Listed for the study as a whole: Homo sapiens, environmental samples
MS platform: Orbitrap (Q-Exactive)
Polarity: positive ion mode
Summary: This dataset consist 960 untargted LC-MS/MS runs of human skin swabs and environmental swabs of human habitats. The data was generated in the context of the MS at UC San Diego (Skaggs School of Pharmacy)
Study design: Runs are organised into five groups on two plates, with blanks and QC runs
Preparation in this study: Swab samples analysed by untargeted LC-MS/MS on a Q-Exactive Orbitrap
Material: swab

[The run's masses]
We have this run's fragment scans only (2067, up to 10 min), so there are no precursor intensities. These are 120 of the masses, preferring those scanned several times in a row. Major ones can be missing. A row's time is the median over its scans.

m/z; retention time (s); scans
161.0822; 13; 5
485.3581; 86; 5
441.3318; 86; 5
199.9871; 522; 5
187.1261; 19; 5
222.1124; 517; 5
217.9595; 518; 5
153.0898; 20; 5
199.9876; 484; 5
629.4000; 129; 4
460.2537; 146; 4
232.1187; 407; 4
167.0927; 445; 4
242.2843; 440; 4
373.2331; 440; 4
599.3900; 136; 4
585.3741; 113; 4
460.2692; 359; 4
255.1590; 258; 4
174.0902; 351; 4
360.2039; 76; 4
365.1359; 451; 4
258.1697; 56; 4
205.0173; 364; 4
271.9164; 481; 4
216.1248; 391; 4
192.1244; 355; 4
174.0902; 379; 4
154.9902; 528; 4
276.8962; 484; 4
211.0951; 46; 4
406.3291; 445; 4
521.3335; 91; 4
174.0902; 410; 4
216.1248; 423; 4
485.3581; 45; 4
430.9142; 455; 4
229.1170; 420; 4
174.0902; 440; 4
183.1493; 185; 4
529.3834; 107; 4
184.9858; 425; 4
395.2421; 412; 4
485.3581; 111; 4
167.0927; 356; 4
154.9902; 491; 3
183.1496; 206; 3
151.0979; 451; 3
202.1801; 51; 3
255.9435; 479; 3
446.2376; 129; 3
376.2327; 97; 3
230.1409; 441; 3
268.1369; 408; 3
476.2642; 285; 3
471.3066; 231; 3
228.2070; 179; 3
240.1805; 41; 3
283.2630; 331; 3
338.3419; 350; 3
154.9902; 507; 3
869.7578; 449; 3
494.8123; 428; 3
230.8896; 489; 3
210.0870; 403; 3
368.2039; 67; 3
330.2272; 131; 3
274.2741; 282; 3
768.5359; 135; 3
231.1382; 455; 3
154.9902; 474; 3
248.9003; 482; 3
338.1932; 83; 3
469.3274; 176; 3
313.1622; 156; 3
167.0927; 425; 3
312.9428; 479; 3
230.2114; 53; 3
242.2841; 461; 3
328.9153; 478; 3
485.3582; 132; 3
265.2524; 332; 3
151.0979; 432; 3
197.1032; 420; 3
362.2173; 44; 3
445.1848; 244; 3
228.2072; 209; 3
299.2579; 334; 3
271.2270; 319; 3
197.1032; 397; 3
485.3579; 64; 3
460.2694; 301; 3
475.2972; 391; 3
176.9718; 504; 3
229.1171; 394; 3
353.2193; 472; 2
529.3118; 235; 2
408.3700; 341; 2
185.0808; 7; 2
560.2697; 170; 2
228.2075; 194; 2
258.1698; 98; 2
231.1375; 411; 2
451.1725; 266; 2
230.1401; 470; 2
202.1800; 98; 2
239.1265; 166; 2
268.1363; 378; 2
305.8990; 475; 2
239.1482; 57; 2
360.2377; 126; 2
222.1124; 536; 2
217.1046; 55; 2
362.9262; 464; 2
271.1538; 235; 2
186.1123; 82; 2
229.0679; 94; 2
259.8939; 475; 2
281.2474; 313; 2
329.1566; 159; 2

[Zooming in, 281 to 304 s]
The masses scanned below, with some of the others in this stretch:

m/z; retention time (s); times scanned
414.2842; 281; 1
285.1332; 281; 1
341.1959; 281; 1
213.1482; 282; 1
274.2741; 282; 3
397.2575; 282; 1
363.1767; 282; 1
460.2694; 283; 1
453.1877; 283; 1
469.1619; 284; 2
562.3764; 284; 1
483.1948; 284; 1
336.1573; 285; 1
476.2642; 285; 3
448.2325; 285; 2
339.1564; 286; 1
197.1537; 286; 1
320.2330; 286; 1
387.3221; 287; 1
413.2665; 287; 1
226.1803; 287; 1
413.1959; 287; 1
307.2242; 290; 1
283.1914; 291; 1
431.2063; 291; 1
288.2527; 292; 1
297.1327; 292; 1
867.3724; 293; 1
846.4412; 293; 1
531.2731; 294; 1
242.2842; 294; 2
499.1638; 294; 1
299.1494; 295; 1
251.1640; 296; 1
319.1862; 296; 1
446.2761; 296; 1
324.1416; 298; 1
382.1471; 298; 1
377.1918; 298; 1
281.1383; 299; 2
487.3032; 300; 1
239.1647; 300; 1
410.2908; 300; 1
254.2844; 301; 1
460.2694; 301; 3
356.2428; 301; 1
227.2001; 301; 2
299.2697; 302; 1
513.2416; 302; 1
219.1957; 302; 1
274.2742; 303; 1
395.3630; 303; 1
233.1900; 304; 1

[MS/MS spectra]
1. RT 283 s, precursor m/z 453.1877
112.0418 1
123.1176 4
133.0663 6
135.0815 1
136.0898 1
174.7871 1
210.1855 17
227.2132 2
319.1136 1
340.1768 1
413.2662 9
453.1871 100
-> Best ion formula, uncertain: C24H30NaO7+. This ion alone may not settle the call.

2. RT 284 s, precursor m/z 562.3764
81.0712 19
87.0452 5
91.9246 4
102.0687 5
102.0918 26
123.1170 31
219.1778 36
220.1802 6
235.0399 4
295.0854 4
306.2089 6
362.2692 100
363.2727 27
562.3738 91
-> Low-mass fragments fit 102.0918 C5H12NO+.

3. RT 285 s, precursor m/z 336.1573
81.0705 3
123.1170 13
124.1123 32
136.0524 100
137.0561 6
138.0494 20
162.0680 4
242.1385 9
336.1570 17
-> Best ion formula, uncertain: C15H27ClNO5+. Confidence 0.50.
Structure candidates for C15H26ClNO5 [M+H]+, most likely first:
CC1(C)CC(OC(=O)CCC(=O)O)CC(C)(C)N1OCCCl (in silico), p=15%
something else, p=85%
Assigned peaks:
124.1123: C8H14N+
136.0524: C5H11ClNO+
242.1385: C12H20NO4+ loss of C3H7ClO
336.1570: precursor

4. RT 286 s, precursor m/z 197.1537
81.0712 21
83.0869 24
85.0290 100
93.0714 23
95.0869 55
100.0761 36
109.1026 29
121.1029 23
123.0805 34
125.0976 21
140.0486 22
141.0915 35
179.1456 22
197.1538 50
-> Ion formula C12H21O2+; adduct and structure open.

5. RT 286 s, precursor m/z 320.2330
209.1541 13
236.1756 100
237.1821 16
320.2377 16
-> Ranked ion formulas (unconfirmed): C18H30N3O2+ 0.62. If right, neutral C18H29N3O2, [M+H]+. Assuming C18H30N3O2+: assigned product ions: 236.1756 C13H22N3O+, 209.1541 C13H21O2+.

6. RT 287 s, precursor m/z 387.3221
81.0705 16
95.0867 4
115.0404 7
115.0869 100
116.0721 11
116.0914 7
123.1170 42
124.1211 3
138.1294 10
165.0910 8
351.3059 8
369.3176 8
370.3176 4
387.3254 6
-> C21H43N2O4+; most likely C21H42N2O4 as [M+H]+. No structure assigned. Confidence 0.74. Class: Carboxylic acids and derivatives. This scan alone may not settle the call.
Assigned peaks:
81.0705: C6H9+
115.0869: C5H11N2O+
165.0910: C10H13O2+
387.3254: precursor

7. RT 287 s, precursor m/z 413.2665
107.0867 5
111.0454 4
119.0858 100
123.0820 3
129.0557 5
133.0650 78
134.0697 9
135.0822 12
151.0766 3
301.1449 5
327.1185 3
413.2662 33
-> C24H38NaO4+; most likely C24H38O4 as [M+Na]+. No structure assigned. Confidence 0.83. Class: Benzene and substituted derivatives. This scan alone may not settle the call.
Assigned peaks:
107.0867: C8H11+
119.0858: C9H11+
129.0557: C6H9O3+
133.0650: C9H9O+
413.2662: precursor

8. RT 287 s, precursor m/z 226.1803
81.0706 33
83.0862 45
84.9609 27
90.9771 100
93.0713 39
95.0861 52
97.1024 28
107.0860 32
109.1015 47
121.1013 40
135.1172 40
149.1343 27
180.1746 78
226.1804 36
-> Best ion formula, uncertain: C13H24NO2+. Confidence 0.81.
Assigned peaks:
81.0706: C6H9+
83.0862: C6H11+
95.0861: C7H11+
107.0860: C8H11+
109.1015: C8H13+
121.1013: C9H13+
135.1172: C10H15+ loss of C3H9NO2
180.1746: C12H22N+ loss of CH2O2
226.1804: precursor

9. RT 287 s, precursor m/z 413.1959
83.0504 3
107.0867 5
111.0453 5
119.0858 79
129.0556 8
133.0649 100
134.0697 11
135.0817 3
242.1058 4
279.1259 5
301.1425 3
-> C24H29O6+; most likely C24H28O6 as [M+H]+. No structure assigned. This scan alone may not settle the call. Confidence 0.82.
Assigned peaks:
107.0867: C8H11+
111.0453: C6H7O2+
119.0858: C9H11+
129.0556: C6H9O3+
133.0649: C9H9O+

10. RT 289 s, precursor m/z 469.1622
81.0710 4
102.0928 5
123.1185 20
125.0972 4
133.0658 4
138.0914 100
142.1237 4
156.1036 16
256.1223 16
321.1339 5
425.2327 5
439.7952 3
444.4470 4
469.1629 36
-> Best ion formula, uncertain: C24H30KO7+. This ion alone may not settle the call. Some main peaks are unassigned, so the spectrum may be mixed.

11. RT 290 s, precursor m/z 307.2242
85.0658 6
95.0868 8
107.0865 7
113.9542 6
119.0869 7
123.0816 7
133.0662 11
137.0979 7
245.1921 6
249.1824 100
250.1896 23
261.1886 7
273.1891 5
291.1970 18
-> Low-mass fragments fit 107.0865 C8H11+, 85.0658 C5H9O+.

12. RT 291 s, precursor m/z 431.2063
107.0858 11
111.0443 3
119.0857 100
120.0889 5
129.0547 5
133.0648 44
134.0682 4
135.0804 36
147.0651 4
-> Best ion formula, uncertain: C24H31O7+. Confidence 0.58.
Assigned peaks:
107.0858: C8H11+
119.0857: C9H11+
129.0547: C6H9O3+
133.0648: C9H9O+
135.0804: C9H11O+

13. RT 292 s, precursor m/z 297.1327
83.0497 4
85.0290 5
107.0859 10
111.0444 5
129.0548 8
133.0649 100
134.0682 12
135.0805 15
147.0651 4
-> Best ion formula, uncertain: C15H21O6+. Confidence 0.66.
Assigned peaks:
83.0497: C5H7O+
85.0290: C4H5O2+
107.0859: C8H11+
111.0444: C6H7O2+
129.0548: C6H9O3+
133.0649: C9H9O+
135.0805: C9H11O+
147.0651: C6H11O4+

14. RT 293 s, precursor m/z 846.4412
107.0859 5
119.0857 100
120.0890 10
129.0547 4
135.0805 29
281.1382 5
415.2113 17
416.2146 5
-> Best ion formula, uncertain: C48H64NO12+. This ion alone may not settle the call. Confidence 0.70.
Assigned peaks:
107.0859: C8H11+
119.0857: C9H11+
135.0805: C9H11O+
281.1382: C15H21O5+
415.2113: C24H31O6+

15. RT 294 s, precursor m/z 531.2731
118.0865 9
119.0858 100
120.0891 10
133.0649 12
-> Low-mass fragments fit 119.0858 C9H11+, 118.0865 C5H12NO2+. Ranked ion formulas (unconfirmed): C25H43N2O8S+ 0.09.

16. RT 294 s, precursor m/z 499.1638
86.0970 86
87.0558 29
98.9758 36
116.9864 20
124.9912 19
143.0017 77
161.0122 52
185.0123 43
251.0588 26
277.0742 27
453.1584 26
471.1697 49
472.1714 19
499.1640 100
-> Mass differences fit CO to 471.1697, CH2O2 to 453.1584. Low-mass fragments fit 87.0558 C3H7N2O+, 86.0970 C5H12N+. Often a marker: 86.0970 (leucine or isoleucine immonium); isomers are possible.

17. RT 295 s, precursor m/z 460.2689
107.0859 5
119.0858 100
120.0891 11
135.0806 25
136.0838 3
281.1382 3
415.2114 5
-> Best ion formula, uncertain: C26H38NO6+. This scan alone may not settle the call. Confidence 0.86.
Assigned peaks:
107.0859: C8H11+
119.0858: C9H11+
135.0806: C9H11O+
415.2114: C24H31O6+ loss of C2H7N

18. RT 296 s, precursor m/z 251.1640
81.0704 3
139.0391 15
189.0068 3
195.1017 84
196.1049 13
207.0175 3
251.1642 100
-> [M+H]+ of C15H22O3; best candidate, uncertain: 3,5-Di-Tert-Butyl-4-Hydroxybenzoic Acid, CC(C)(C)c1cc(C(=O)O)cc(C(C)(C)C)c1O. Confidence 0.65.
Structure candidates for C15H22O3 [M+H]+, most likely first:
3,5-Di-Tert-Butyl-4-Hydroxybenzoic Acid, CC(C)(C)c1cc(C(=O)O)cc(C(C)(C)C)c1O, p=65%
something else, p=35%
Assigned peaks:
139.0391: C7H7O3+
195.1017: C11H15O3+ loss of C4H8
251.1642: precursor

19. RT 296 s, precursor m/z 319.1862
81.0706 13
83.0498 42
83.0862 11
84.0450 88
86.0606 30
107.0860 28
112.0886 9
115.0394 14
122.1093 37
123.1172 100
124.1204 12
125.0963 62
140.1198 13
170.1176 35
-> C14H27N2O6+; most likely C14H23NO6 as [M+NH4]+. No structure assigned. Confidence 0.90. Class: Fatty Acyls. This ion alone may not settle the call.
Assigned peaks:
81.0706: C6H9+
83.0498: C5H7O+
83.0862: C6H11+
84.0450: C4H6NO+
86.0606: C4H8NO+
107.0860: C8H11+
115.0394: C5H7O3+
125.0963: C8H13O+
170.1176: C9H16NO2+

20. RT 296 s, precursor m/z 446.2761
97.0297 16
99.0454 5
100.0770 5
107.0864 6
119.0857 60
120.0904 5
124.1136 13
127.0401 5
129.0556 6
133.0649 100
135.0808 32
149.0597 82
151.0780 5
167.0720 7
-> Best ion formula, uncertain: C19H44NO8S+. This scan alone may not settle the call. Confidence 0.68.
Structure candidates for C19H40O8S [M+NH4]+, most likely first:
CCCCCCCCCCCOCCOCCOCCOCCOS(=O)(=O)O, p=37%
something else, p=63%
Assigned peaks:
107.0864: C8H11+
119.0857: C9H11+
127.0401: C6H7O3+
129.0556: C6H9O3+
133.0649: C9H9O+
135.0808: C9H11O+
149.0597: C9H9O2+

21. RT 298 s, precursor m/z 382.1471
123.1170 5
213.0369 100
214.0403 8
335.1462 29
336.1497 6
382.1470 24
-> Best ion formula, uncertain: C16H25NNaO8+. Confidence 0.64.
Assigned peaks:
213.0369: C7H10NaO6+
382.1470: precursor

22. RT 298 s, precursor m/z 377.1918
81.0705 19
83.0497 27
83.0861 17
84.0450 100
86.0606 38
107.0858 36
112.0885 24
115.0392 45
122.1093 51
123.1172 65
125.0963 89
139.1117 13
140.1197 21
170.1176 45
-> Low-mass fragments fit 115.0392 C5H7O3+, 107.0858 C8H11+, 86.0606 C4H8NO+, 84.0450 C4H6NO+, 83.0861 C6H11+, 83.0497 C5H7O+, 81.0705 C6H9+. Often a marker: 84.0450 (glutamate or glutamine fragment); isomers are possible. Ranked ion formulas (unconfirmed): C16H29N2O8+ 0.35.

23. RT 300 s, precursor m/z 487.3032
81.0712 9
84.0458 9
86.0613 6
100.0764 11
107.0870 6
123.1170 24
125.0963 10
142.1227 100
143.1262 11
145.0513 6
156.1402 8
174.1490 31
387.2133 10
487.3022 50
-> Low-mass fragments fit 100.0764 C5H10NO+.

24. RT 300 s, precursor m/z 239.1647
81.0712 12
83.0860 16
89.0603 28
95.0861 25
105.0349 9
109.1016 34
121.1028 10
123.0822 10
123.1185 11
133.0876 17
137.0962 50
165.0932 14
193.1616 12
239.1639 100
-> Best ion formula, uncertain: C14H23O3+. Confidence 0.84.
Assigned peaks:
83.0860: C6H11+
95.0861: C7H11+
109.1016: C8H13+
137.0962: C9H13O+
239.1639: precursor

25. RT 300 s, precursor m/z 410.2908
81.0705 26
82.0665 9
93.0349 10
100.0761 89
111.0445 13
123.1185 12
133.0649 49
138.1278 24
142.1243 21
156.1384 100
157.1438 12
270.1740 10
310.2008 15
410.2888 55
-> Tentatively the lipid FA 18:2 amide of glutamic acid (C23H39NO5, [M+H]+). This scan alone may not settle the call. Confidence 0.51.
Assigned peaks:
81.0705: C6H9+
100.0761: C5H10NO+
111.0445: C6H7O2+
133.0649: C9H9O+
138.1278: C9H16N+
156.1384: C9H18NO+
310.2008: C17H28NO4+
410.2888: precursor

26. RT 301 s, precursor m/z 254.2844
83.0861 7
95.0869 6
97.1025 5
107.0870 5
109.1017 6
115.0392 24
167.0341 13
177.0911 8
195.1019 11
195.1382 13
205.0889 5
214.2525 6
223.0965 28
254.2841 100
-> Best ion formula, uncertain: C17H36N+.

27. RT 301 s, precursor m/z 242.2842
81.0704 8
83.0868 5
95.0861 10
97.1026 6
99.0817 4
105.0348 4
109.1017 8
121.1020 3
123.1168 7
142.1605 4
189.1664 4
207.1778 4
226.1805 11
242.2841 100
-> Best ion formula, uncertain: C16H36N+.

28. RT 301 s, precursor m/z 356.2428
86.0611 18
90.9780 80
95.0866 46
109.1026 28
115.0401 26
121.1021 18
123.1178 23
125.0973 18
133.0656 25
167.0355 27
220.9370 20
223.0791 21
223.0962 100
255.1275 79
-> Best ion formula, uncertain: C19H34NO5+. Some main peaks are unassigned, so the spectrum may be mixed.

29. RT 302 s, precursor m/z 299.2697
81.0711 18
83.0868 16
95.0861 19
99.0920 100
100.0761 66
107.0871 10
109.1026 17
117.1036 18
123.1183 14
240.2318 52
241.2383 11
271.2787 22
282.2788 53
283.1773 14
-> C17H35N2O2+; most likely C17H34N2O2 as [M+H]+. No structure assigned. This scan alone may not settle the call. Confidence 0.88.
Assigned peaks:
95.0861: C7H11+
99.0920: C5H11N2+
100.0761: C5H10NO+
240.2318: C15H30NO+ loss of C2H5NO

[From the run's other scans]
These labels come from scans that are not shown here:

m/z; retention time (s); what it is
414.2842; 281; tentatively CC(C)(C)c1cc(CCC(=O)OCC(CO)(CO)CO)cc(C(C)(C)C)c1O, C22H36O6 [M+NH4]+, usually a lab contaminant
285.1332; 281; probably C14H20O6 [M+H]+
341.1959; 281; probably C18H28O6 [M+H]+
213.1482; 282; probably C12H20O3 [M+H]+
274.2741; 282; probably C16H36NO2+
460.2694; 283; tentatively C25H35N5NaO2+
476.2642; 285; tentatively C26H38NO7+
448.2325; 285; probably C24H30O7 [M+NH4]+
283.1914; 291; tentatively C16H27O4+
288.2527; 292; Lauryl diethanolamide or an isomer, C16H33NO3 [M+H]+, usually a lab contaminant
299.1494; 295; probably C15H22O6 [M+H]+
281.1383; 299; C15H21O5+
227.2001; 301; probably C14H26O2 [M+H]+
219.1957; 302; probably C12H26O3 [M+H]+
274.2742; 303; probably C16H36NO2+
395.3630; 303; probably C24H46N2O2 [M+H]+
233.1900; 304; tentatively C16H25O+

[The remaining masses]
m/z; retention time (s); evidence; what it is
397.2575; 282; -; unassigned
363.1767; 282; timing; probably [M+Na]+ of the molecule that gives 341.1959 (C18H28O6)
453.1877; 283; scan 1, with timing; probably [M+Na]+ of the molecule that gives 448.2325 (C24H30O7)
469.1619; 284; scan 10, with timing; probably [M+K]+ of the molecule that gives 448.2325 (C24H30O7)
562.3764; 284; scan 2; unassigned
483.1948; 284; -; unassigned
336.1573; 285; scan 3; tentatively C15H27ClNO5+
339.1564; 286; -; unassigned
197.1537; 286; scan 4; probably C12H21O2+
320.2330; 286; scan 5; unassigned
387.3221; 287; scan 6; probably C21H42N2O4 [M+H]+
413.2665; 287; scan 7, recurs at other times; probably C24H38O4 [M+Na]+ (perhaps background, or a peak's tail)
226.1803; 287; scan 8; tentatively C13H24NO2+
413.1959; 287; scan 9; probably C24H28O6 [M+H]+
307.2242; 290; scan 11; unassigned
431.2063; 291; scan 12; tentatively C24H31O7+
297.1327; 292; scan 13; tentatively C15H21O6+
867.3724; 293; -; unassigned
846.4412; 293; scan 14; tentatively C48H64NO12+
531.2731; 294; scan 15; unassigned
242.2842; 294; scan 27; tentatively C16H36N+
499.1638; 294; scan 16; unassigned
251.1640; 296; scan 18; tentatively 3,5-Di-Tert-Butyl-4-Hydroxybenzoic Acid, C15H22O3 [M+H]+, usually a lab contaminant
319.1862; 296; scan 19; probably C14H23NO6 [M+NH4]+
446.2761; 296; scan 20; tentatively C19H44NO8S+
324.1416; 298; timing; probably [M+Na]+ of the molecule that gives 319.1862 (C14H23NO6)
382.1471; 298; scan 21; tentatively C16H25NNaO8+
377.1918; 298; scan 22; unassigned
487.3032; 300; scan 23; unassigned
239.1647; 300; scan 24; tentatively C14H23O3+
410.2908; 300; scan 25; tentatively FA 18:2 amide of glutamic acid, C23H39NO5 [M+H]+
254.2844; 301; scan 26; tentatively C17H36N+
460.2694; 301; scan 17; tentatively C26H38NO6+
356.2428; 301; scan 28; tentatively C19H34NO5+ (the spectrum may be mixed)
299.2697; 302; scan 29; probably C17H34N2O2 [M+H]+
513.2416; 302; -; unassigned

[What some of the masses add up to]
- At 281 s, 2 masses probably come from one molecule, C18H28O6: 341.1959 [M+H]+ and 363.1767 [M+Na]+.
- At 285 s, 3 masses probably come from one molecule, C24H30O7: 448.2325 [M+NH4]+, 453.1877 [M+Na]+ and 469.1619 [M+K]+.
- At 296 s, 2 masses probably come from one molecule, C14H23NO6: 319.1862 [M+NH4]+ and 324.1416 [M+Na]+.